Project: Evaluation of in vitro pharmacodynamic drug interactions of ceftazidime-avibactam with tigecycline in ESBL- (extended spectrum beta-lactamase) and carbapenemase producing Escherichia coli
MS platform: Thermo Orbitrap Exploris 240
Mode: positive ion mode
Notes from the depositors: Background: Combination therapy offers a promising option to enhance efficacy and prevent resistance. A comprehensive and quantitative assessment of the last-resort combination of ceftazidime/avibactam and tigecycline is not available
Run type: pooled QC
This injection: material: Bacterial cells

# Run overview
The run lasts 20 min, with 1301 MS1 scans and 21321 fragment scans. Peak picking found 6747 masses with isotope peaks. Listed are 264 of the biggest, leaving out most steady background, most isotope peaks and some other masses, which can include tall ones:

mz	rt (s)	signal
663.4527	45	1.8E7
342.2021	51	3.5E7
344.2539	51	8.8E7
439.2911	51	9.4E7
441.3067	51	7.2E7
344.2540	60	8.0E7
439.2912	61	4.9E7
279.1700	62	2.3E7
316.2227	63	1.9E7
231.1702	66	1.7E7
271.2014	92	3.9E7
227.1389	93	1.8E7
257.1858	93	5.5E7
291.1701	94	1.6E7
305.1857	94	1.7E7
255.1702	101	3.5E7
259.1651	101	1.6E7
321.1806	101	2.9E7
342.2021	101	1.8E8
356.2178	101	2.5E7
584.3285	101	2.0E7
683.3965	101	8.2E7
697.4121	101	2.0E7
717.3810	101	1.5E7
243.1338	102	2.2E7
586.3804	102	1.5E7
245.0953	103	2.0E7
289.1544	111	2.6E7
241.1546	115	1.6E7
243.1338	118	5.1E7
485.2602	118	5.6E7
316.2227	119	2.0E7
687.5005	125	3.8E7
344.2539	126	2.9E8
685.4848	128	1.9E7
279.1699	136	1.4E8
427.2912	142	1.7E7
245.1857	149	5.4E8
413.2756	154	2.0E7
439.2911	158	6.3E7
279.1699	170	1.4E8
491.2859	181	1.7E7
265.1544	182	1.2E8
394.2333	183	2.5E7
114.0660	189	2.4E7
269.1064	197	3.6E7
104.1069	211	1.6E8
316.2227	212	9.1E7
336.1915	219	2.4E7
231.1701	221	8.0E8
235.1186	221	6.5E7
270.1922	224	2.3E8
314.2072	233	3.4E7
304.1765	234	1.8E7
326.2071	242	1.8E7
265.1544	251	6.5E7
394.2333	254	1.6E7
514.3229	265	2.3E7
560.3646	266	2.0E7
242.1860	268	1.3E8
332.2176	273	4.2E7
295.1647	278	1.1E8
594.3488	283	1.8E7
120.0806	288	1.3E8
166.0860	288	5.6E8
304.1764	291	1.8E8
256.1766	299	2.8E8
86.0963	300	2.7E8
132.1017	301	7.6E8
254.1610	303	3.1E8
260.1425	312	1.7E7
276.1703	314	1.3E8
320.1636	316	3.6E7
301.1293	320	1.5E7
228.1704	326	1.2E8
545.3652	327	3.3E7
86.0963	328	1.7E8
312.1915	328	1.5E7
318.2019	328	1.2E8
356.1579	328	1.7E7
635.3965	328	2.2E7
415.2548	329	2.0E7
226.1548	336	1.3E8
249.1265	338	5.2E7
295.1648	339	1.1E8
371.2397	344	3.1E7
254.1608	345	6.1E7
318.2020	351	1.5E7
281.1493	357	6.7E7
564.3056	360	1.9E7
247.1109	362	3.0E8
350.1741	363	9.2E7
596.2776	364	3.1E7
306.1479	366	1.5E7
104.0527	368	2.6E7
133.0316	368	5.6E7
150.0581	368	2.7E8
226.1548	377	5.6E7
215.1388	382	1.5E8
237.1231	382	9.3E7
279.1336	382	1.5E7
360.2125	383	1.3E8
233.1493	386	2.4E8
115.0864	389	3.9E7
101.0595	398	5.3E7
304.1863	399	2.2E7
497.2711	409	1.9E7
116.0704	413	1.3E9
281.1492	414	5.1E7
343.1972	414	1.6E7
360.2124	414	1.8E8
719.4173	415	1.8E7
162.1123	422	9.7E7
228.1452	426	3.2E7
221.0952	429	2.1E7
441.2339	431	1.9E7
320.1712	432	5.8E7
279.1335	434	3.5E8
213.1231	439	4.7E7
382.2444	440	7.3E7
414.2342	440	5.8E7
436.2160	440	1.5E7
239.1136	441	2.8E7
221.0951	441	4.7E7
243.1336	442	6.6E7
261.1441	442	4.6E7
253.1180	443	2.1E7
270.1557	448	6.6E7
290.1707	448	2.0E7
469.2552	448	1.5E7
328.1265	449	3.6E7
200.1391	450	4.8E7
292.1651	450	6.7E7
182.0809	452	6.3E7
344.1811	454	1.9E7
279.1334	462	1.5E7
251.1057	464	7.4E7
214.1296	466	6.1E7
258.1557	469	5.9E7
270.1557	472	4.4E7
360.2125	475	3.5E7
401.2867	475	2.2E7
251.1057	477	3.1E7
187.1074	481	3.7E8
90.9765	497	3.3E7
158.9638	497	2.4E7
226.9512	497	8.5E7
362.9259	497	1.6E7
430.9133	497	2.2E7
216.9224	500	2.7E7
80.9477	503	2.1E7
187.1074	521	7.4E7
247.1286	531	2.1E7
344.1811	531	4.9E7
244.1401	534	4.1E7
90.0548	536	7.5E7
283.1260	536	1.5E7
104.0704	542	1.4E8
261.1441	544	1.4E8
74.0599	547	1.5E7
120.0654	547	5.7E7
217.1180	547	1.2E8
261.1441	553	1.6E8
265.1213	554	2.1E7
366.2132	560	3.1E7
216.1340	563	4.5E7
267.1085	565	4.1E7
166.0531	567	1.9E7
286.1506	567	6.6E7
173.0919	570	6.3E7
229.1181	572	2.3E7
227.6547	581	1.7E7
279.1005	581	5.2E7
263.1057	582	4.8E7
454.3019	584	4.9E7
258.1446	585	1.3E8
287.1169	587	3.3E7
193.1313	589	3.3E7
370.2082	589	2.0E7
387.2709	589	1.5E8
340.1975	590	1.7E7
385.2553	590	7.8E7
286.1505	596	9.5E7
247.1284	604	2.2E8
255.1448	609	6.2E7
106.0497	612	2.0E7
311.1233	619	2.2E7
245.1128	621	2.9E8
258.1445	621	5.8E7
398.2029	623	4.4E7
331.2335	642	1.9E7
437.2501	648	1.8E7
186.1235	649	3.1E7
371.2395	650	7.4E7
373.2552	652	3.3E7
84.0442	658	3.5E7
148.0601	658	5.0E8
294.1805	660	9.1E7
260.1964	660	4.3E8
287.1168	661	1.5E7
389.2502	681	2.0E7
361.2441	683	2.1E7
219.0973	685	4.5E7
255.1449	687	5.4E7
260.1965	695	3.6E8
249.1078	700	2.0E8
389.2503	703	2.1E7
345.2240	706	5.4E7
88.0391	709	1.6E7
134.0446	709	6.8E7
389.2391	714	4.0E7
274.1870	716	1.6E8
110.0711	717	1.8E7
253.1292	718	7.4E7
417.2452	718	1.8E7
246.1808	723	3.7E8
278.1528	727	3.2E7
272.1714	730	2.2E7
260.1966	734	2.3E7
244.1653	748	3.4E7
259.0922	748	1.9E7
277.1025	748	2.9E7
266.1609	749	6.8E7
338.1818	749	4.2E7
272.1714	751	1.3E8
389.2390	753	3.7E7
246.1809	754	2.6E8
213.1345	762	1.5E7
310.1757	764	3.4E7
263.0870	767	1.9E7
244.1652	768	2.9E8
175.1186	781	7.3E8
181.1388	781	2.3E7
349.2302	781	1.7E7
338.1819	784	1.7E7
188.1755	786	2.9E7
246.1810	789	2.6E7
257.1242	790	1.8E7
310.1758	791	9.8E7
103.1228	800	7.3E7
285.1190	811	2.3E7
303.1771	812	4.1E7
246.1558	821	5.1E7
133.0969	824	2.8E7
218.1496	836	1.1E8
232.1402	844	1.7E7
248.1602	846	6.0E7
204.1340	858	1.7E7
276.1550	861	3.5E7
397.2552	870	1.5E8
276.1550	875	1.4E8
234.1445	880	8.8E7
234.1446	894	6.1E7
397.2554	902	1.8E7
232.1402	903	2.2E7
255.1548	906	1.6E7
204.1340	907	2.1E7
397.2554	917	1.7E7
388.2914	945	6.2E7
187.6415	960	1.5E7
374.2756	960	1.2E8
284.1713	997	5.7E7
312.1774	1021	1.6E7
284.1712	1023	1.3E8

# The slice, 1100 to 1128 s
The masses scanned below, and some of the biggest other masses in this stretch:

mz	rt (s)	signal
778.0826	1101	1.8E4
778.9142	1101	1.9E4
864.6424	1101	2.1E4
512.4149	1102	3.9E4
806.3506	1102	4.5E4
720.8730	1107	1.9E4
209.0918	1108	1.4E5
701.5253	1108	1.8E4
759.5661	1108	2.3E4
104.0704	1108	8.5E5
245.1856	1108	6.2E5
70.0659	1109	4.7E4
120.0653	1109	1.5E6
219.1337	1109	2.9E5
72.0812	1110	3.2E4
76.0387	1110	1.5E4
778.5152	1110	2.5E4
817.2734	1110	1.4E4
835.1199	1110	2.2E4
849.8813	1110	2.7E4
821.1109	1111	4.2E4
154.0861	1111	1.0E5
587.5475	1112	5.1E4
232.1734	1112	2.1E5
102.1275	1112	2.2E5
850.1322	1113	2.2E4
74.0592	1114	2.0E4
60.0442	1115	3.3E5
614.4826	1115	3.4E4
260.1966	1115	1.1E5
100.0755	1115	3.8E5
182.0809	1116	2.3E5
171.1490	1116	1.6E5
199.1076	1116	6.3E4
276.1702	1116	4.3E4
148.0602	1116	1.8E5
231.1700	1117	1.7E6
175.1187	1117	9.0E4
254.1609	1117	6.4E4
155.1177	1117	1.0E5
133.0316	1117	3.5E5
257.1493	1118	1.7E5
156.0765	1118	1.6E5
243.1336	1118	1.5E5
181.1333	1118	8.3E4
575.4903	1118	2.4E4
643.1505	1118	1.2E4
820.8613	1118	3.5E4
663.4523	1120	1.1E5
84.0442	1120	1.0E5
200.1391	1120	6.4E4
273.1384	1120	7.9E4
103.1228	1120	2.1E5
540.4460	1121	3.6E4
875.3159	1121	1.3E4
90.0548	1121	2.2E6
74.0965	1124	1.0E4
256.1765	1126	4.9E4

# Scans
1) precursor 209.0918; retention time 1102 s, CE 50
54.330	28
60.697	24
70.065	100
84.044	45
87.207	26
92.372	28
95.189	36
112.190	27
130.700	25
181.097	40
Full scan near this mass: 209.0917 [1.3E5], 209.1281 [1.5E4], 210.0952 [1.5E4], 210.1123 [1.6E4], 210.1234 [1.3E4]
Ion formula C10H13N2O3+; adduct and structure open. Some main peaks are unassigned, so the spectrum may be mixed.

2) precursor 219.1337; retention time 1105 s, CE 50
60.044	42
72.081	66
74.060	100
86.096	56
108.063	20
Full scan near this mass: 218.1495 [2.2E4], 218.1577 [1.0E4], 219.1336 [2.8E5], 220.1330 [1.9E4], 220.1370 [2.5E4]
Ion formula C9H19N2O4+; adduct and structure open. Likely class: Carboxylic acids and derivatives.
Peaks: m/z 86.096 C5H12N+; m/z 74.060 C3H8NO+; m/z 72.081 C4H10N+; m/z 60.044 C2H6NO+

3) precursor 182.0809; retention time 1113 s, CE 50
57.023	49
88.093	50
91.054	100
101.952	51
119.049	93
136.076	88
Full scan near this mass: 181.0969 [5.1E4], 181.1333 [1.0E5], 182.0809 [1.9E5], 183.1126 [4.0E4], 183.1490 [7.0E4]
C9H12NO3+; most likely C9H11NO3 as [M+H]+. No structure assigned.
Structure candidates for C9H11NO3 [M+H]+, most likely first: 3-Hydroxyphenylalanine, NC(Cc1cccc(O)c1)C(=O)O, p=37%; none of these, p=63%
Peaks: m/z 136.076 C8H10NO+; m/z 119.049 C8H7O+; m/z 91.054 C7H7+

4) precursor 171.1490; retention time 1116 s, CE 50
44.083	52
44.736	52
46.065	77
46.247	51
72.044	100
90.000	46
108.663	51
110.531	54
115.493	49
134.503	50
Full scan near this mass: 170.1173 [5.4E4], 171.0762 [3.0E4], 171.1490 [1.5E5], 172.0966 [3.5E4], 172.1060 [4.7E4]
C9H19N2O+; most likely C9H18N2O as [M+H]+. No structure assigned. Some main peaks are unassigned, so the spectrum may be mixed.

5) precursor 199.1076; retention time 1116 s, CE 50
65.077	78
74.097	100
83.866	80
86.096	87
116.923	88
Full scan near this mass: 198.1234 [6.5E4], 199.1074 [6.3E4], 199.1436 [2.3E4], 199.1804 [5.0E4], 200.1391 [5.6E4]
Ion formula C9H15N2O3+; adduct and structure open. This scan alone may not settle the call. Some main peaks are unassigned, so the spectrum may be mixed. The spectrum may be mixed.

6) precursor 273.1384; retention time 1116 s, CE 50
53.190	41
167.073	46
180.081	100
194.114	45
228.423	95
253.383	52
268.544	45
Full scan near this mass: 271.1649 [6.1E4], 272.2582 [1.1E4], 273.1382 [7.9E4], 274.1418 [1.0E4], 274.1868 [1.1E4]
Ion formula C19H17N2+; adduct and structure open. This scan alone may not settle the call. Some main peaks are unassigned, so the spectrum may be mixed.

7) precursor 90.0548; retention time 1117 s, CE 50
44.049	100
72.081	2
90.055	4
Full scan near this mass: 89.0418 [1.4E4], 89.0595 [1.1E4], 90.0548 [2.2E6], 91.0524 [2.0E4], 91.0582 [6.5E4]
[M+H]+ of C3H7NO2; best candidate, uncertain: Alanine, CC(N)C(=O)O. Likely class: Carboxylic acids and derivatives.
Structure candidates for C3H7NO2 [M+H]+, most likely first: Alanine, CC(N)C(=O)O, p=51%; Sarcosine, CNCC(=O)O, p=13%; none of these, p=36%
Peaks: m/z 90.055 C3H8NO2+ (precursor); m/z 44.049 C2H6N+

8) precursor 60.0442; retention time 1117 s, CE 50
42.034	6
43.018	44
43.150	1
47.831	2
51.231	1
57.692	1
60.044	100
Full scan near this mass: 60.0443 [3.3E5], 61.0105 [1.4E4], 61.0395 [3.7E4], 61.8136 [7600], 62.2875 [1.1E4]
Tentatively Acetamide, CC(N)=O or a related isomer (C2H5NO, [M+H]+). Likely class: Carboximidic acids and derivatives.
Structure candidates for C2H5NO [M+H]+, most likely first: Acetamide, CC(N)=O, p=48%; none of these, p=52%
Peaks: m/z 60.044 C2H6NO+ (precursor); m/z 43.018 C2H3O+; m/z 42.034 C2H4N+

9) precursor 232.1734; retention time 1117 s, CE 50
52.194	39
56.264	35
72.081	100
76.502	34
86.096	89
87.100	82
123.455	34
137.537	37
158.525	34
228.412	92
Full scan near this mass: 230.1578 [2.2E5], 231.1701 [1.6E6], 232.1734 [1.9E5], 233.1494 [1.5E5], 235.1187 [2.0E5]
Ion formula C11H23N2O3+; adduct and structure open. The selected precursor is its M+1 isotope peak.

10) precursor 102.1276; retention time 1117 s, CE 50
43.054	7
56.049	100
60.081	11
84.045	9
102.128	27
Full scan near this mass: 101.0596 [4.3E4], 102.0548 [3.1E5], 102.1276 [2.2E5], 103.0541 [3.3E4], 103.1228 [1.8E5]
C6H16N+; most likely C6H15N as [M+H]+. No structure assigned. The spectrum may be mixed.

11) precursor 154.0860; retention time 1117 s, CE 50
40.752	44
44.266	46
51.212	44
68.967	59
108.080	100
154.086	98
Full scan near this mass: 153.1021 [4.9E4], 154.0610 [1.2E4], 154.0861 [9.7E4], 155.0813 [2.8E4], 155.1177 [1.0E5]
Ion formula C8H12NO2+; adduct and structure open. This scan alone may not settle the call.

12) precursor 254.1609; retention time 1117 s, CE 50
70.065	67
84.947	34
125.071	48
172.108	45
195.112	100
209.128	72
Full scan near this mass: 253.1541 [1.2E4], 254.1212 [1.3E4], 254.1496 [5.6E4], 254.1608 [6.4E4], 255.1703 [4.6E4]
Ion formula probably C11H20N5O2+. The call may need more than this one scan. The spectrum may be mixed.
Structure candidates for C11H19N5O2 [M+H]+, most likely first: Verpacamide A, NC(N)=NCCCC1NC(=O)C2CCCN2C1=O, p=47%; none of these, p=53%
Peaks: m/z 195.112 C10H15N2O2+; m/z 172.108 C7H14N3O2+; m/z 125.071 C6H9N2O+; m/z 70.065 C4H8N+

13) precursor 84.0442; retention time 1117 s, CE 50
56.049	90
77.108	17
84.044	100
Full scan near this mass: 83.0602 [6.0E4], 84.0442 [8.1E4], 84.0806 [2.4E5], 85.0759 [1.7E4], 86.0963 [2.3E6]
Ion formula C4H6NO+; adduct and structure open. This scan alone may not settle the call. The spectrum may be mixed.
Peaks: m/z 84.044 C4H6NO+ (precursor); m/z 56.049 C3H6N+

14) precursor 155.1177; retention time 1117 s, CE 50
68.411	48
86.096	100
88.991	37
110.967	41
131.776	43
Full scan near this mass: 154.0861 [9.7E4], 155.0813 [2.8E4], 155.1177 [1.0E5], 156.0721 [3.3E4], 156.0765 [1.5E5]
C8H15N2O+; most likely C8H14N2O as [M+H]+. No structure assigned. Some main peaks are unassigned, so the spectrum may be mixed.

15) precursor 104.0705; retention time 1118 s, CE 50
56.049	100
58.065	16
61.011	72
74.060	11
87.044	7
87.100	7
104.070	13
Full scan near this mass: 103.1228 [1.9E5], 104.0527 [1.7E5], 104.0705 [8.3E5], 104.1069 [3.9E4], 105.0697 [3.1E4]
C4H10NO2+; most likely C4H9NO2 as [M+H]+. No structure assigned.
Structure candidates for C4H9NO2 [M+H]+, most likely first: (3-aminooxetan-3-yl)methanol, NC1(CO)COC1, p=11%; none of these, p=89%
Peaks: m/z 104.070 C4H10NO2+ (precursor); m/z 87.044 C4H7O2+; m/z 74.060 C3H8NO+; m/z 58.065 C3H8N+; m/z 56.049 C3H6N+

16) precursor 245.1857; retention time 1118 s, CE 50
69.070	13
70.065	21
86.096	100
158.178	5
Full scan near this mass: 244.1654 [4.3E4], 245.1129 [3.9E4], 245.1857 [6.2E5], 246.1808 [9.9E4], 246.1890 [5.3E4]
Tentatively H-Leu-Ile-OH, CCC(C)C(NC(=O)C(N)CC(C)C)C(=O)O or a related isomer (C12H24N2O3, [M+H]+). Likely class: Carboxylic acids and derivatives.
Peaks: m/z 86.096 C5H12N+; m/z 70.065 C4H8N+; m/z 69.070 C5H9+

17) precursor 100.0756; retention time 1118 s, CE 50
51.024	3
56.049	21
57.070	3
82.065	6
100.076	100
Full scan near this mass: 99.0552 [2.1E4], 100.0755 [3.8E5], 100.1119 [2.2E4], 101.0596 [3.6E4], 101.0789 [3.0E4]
Ion formula C5H10NO+; adduct and structure open.
Peaks: m/z 100.076 C5H10NO+ (precursor); m/z 82.065 C5H8N+; m/z 57.070 C4H9+; m/z 56.049 C3H6N+; m/z 51.024 C4H3+

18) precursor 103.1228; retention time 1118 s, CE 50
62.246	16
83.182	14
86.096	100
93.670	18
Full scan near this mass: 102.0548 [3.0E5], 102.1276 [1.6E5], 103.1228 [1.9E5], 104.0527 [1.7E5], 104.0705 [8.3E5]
C5H15N2+; most likely C5H14N2 as [M+H]+. No structure assigned. Likely class: Organonitrogen compounds. This scan alone may not settle the call.
Structure candidates for C5H14N2 [M+H]+, most likely first: Cadaverine, NCCCCCN, p=33%; Dimethylaminopropylamine, CN(C)CCCN, p=5%; N'-methyl-N'-propan-2-ylmethanediamine, CC(C)N(C)CN, p=4%; none of these, p=58%
Peaks: m/z 86.096 C5H12N+

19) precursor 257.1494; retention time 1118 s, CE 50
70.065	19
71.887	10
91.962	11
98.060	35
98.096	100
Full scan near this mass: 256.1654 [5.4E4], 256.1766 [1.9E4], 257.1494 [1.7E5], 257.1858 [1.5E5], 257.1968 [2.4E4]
C12H21N2O4+; most likely C12H20N2O4 as [M+H]+. No structure assigned. Likely class: Carboxylic acids and derivatives. The spectrum may be mixed.
Structure candidates for C12H20N2O4 [M+H]+, most likely first: CCC(C)C(NC(=O)CN1CCCC1=O)C(=O)O, p=10%; CC(C)CC(NC(=O)C1CCCN1C=O)C(=O)O (in silico), p=6%; CCC(C)C(NC(=O)C1CCCN1C=O)C(=O)O (in silico), p=5%; CC(C)CC(NC(=O)CN1CCCC1=O)C(=O)O, p=3%; none of these, p=76%
Peaks: m/z 98.096 C6H12N+; m/z 98.060 C5H8NO+; m/z 70.065 C4H8N+

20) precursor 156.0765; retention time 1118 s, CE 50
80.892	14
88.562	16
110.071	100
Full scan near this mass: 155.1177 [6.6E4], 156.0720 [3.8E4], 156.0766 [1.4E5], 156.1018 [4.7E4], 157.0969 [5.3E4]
[M+H]+ of C6H9N3O2; best candidate, uncertain: histidine, NC(Cc1c[nH]cn1)C(=O)O. Likely class: Carboxylic acids and derivatives. This scan alone may not settle the call.
Structure candidates for C6H9N3O2 [M+H]+, most likely first: histidine, NC(Cc1c[nH]cn1)C(=O)O, p=70%; none of these, p=30%
Peaks: m/z 110.071 C5H8N3+

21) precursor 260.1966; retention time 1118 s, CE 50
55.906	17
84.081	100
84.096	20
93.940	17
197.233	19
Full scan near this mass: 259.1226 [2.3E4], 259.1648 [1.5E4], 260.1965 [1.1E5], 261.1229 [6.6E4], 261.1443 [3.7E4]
Ion formula probably C12H26N3O3+. Likely class: Carboxylic acids and derivatives.
Peaks: m/z 84.081 C5H10N+

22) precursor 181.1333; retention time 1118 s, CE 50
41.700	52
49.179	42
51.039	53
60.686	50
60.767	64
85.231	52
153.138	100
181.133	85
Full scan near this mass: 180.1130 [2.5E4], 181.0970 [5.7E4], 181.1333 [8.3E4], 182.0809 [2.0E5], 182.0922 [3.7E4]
Ion formula C10H17N2O+; adduct and structure open. This scan alone may not settle the call. Some main peaks are unassigned, so the spectrum may be mixed.

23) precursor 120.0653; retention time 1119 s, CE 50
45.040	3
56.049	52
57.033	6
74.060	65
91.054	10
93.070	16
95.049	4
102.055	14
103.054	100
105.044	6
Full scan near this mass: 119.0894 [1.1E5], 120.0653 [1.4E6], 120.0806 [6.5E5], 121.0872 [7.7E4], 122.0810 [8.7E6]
Ion formula C4H10NO3+; adduct and structure open. Likely class: Carboxylic acids and derivatives.
Peaks: m/z 102.055 C4H8NO2+; m/z 74.060 C3H8NO+; m/z 57.033 C3H5O+; m/z 56.049 C3H6N+

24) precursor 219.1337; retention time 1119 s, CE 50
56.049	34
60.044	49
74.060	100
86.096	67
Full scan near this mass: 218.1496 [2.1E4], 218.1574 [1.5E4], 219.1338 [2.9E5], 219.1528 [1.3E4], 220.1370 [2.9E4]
C9H19N2O4+; most likely C9H18N2O4 as [M+H]+. No structure assigned. Likely class: Carboxylic acids and derivatives.
Peaks: m/z 86.096 C5H12N+; m/z 74.060 C3H8NO+; m/z 60.044 C2H6NO+; m/z 56.049 C3H6N+

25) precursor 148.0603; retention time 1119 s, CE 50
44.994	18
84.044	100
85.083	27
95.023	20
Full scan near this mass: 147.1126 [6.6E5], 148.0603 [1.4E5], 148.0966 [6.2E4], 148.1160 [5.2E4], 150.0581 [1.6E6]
C5H10NO4+; most likely C5H9NO4 as [M+H]+. No structure assigned. The spectrum may be mixed.
Structure candidates for C5H9NO4 [M+H]+, most likely first: glutamic acid, NC(CCC(=O)O)C(=O)O, p=48%; 4-Hydroxyglutamate semialdehyde, NC(CC(O)C=O)C(=O)O, p=4%; none of these, p=48%
Peaks: m/z 84.044 C4H6NO+

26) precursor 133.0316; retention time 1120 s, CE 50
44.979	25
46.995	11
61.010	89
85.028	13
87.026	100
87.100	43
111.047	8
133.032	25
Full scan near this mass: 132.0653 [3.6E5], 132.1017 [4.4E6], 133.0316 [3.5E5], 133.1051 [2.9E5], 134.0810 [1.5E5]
C5H9O2S+; most likely C5H8O2S as [M+H]+. No structure assigned.
Structure candidates for C5H8O2S [M+H]+, most likely first: 3-methylsulfanyloxolan-2-one, CSC1CCOC1=O, p=18%; none of these, p=82%
Peaks: m/z 133.032 C5H9O2S+ (precursor); m/z 87.026 C4H7S+; m/z 85.028 C4H5O2+; m/z 61.010 C2H5S+; m/z 46.995 CH3S+; m/z 44.979 CHS+

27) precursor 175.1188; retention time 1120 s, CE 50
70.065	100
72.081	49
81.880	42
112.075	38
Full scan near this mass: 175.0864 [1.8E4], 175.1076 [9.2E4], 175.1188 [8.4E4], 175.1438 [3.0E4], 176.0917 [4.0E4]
[M+H]+ of C6H14N4O2; best candidate, uncertain: Arginine, NC(N)=NCCCC(N)C(=O)O. Likely class: Carboxylic acids and derivatives. The spectrum may be mixed.
Structure candidates for C6H14N4O2 [M+H]+, most likely first: Arginine, NC(N)=NCCCC(N)C(=O)O, p=51%; none of these, p=49%
Peaks: m/z 72.081 C4H10N+; m/z 70.065 C4H8N+

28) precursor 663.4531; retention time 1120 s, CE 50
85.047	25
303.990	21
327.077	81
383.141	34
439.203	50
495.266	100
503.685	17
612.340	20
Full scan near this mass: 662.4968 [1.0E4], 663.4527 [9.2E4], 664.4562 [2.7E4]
Ranked ion formulas (unconfirmed): C42H64O4P+, score 0.67. The first would be C42H63O4P as [M+H]+. Under C42H64O4P+: assigned product ions: 495.266 C30H40O4P+, 439.203 C26H32O4P+, 383.141 C22H24O4P+, 327.077 C18H16O4P+. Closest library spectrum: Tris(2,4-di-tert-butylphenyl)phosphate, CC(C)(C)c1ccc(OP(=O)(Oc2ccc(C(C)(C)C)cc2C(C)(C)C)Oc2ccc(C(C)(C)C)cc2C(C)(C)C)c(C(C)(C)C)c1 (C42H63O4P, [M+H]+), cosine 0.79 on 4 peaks; too weak to name it.

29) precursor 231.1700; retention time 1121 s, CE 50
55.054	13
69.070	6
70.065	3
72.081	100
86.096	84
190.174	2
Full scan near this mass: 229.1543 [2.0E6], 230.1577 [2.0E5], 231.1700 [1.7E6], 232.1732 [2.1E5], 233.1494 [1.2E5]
Tentatively ValylIsoleucine, CCC(C)C(NC(=O)C(N)C(C)C)C(=O)O or a related isomer (C11H22N2O3, [M+H]+). Likely class: Carboxylic acids and derivatives.
Peaks: m/z 86.096 C5H12N+; m/z 72.081 C4H10N+; m/z 69.070 C5H9+; m/z 55.054 C4H7+

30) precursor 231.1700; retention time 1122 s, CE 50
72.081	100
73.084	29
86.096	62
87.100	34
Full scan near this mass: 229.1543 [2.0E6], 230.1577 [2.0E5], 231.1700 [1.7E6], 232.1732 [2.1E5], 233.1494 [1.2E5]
C11H23N2O3+; most likely C11H22N2O3 as [M+H]+. No structure assigned. Likely class: Carboxylic acids and derivatives.
Structure candidates for C11H22N2O3 [M+H]+, most likely first: Valylleucine, CC(C)CC(NC(=O)C(N)C(C)C)C(=O)O, p=13%; ValylIsoleucine, CCC(C)C(NC(=O)C(N)C(C)C)C(=O)O, p=9%; none of these, p=78%
Peaks: m/z 86.096 C5H12N+; m/z 72.081 C4H10N+

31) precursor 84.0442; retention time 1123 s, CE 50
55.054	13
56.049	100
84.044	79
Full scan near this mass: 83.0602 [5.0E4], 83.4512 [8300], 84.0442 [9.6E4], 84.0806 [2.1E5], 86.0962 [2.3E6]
Ion formula C4H6NO+; adduct and structure open. Possibly formed in the source.
Peaks: m/z 84.044 C4H6NO+ (precursor); m/z 56.049 C3H6N+

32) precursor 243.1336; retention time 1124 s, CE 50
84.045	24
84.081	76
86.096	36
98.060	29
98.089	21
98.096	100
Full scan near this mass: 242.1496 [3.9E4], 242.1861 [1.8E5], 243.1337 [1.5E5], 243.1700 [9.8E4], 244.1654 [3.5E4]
Ion formula C11H19N2O4+; adduct and structure open.
Peaks: m/z 98.096 C6H12N+; m/z 98.060 C5H8NO+; m/z 86.096 C5H12N+; m/z 84.081 C5H10N+; m/z 84.045 C4H6NO+

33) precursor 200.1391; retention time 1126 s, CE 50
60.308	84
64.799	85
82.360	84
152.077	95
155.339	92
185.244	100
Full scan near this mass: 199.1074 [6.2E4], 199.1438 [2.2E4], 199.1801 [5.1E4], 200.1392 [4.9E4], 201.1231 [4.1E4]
Ion formula probably C9H18N3O2+. This scan alone may not settle the call. Some main peaks are unassigned, so the spectrum may be mixed.

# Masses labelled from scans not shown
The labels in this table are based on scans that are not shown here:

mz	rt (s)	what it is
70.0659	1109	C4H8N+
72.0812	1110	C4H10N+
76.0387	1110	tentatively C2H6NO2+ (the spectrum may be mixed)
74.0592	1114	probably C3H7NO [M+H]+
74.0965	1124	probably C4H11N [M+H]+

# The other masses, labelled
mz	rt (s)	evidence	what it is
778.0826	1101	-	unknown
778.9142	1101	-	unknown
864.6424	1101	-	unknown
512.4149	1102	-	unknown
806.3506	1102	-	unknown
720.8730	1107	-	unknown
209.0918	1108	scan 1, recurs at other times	probably C10H13N2O3+ (the spectrum may be mixed) (perhaps background, or a peak's tail)
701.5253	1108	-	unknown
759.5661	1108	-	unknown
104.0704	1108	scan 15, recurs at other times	probably C4H9NO2 [M+H]+ (perhaps background, or a peak's tail)
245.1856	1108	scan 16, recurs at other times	tentatively H-Leu-Ile-OH or an isomer, C12H24N2O3 [M+H]+ (perhaps background, or a peak's tail)
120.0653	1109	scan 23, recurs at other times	C4H10NO3+ (perhaps background, or a peak's tail)
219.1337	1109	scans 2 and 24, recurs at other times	probably C9H18N2O4 [M+H]+ (perhaps background, or a peak's tail)
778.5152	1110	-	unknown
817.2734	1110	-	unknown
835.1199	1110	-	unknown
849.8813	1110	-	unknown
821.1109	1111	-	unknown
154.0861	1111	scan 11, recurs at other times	probably C8H12NO2+ (perhaps background, or a peak's tail)
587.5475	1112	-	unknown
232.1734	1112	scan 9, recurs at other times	perhaps an isotope peak of C11H23N2O3+ (perhaps background, or a peak's tail)
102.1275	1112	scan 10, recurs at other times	probably C6H15N [M+H]+ (the spectrum may be mixed) (perhaps background, or a peak's tail)
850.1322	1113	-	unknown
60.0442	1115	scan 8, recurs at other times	tentatively Acetamide or an isomer, C2H5NO [M+H]+ (perhaps background, or a peak's tail)
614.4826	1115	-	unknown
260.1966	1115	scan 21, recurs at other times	tentatively C12H26N3O3+ (perhaps background, or a peak's tail)
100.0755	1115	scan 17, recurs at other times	C5H10NO+ (perhaps background, or a peak's tail)
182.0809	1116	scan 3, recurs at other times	probably C9H11NO3 [M+H]+ (perhaps background, or a peak's tail)
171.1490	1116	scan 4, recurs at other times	probably C9H18N2O [M+H]+ (the spectrum may be mixed) (perhaps background, or a peak's tail)
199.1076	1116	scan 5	probably C9H15N2O3+ (the spectrum may be mixed)
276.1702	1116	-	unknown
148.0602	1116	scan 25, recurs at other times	probably C5H9NO4 [M+H]+ (the spectrum may be mixed) (perhaps background, or a peak's tail)
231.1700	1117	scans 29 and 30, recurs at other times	tentatively ValylIsoleucine or an isomer, C11H22N2O3 [M+H]+ (perhaps background, or a peak's tail)
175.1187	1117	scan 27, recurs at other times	tentatively Arginine, C6H14N4O2 [M+H]+ (the spectrum may be mixed) (perhaps background, or a peak's tail)
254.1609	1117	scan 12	tentatively C11H20N5O2+ (the spectrum may be mixed)
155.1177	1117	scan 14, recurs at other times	probably C8H14N2O [M+H]+ (the spectrum may be mixed) (perhaps background, or a peak's tail)
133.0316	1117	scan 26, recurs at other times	probably C5H8O2S [M+H]+ (perhaps background, or a peak's tail)
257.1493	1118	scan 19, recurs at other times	probably C12H20N2O4 [M+H]+ (the spectrum may be mixed) (perhaps background, or a peak's tail)
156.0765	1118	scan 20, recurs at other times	tentatively histidine, C6H9N3O2 [M+H]+ (perhaps background, or a peak's tail)
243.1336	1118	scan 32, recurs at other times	C11H19N2O4+ (perhaps background, or a peak's tail)
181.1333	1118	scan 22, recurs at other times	probably C10H17N2O+ (the spectrum may be mixed) (perhaps background, or a peak's tail)
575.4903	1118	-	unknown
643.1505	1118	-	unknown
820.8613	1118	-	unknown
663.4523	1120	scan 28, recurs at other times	unknown (perhaps background, or a peak's tail)
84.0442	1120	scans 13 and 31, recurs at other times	probably C4H6NO+ (the spectrum may be mixed) (perhaps background, or a peak's tail)
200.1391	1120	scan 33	tentatively C9H18N3O2+ (the spectrum may be mixed)
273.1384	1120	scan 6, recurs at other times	probably C19H17N2+ (the spectrum may be mixed) (perhaps background, or a peak's tail)
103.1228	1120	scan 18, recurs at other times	probably C5H14N2 [M+H]+ (perhaps background, or a peak's tail)
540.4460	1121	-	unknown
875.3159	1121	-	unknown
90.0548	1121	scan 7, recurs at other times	tentatively Alanine, C3H7NO2 [M+H]+ (perhaps background, or a peak's tail)
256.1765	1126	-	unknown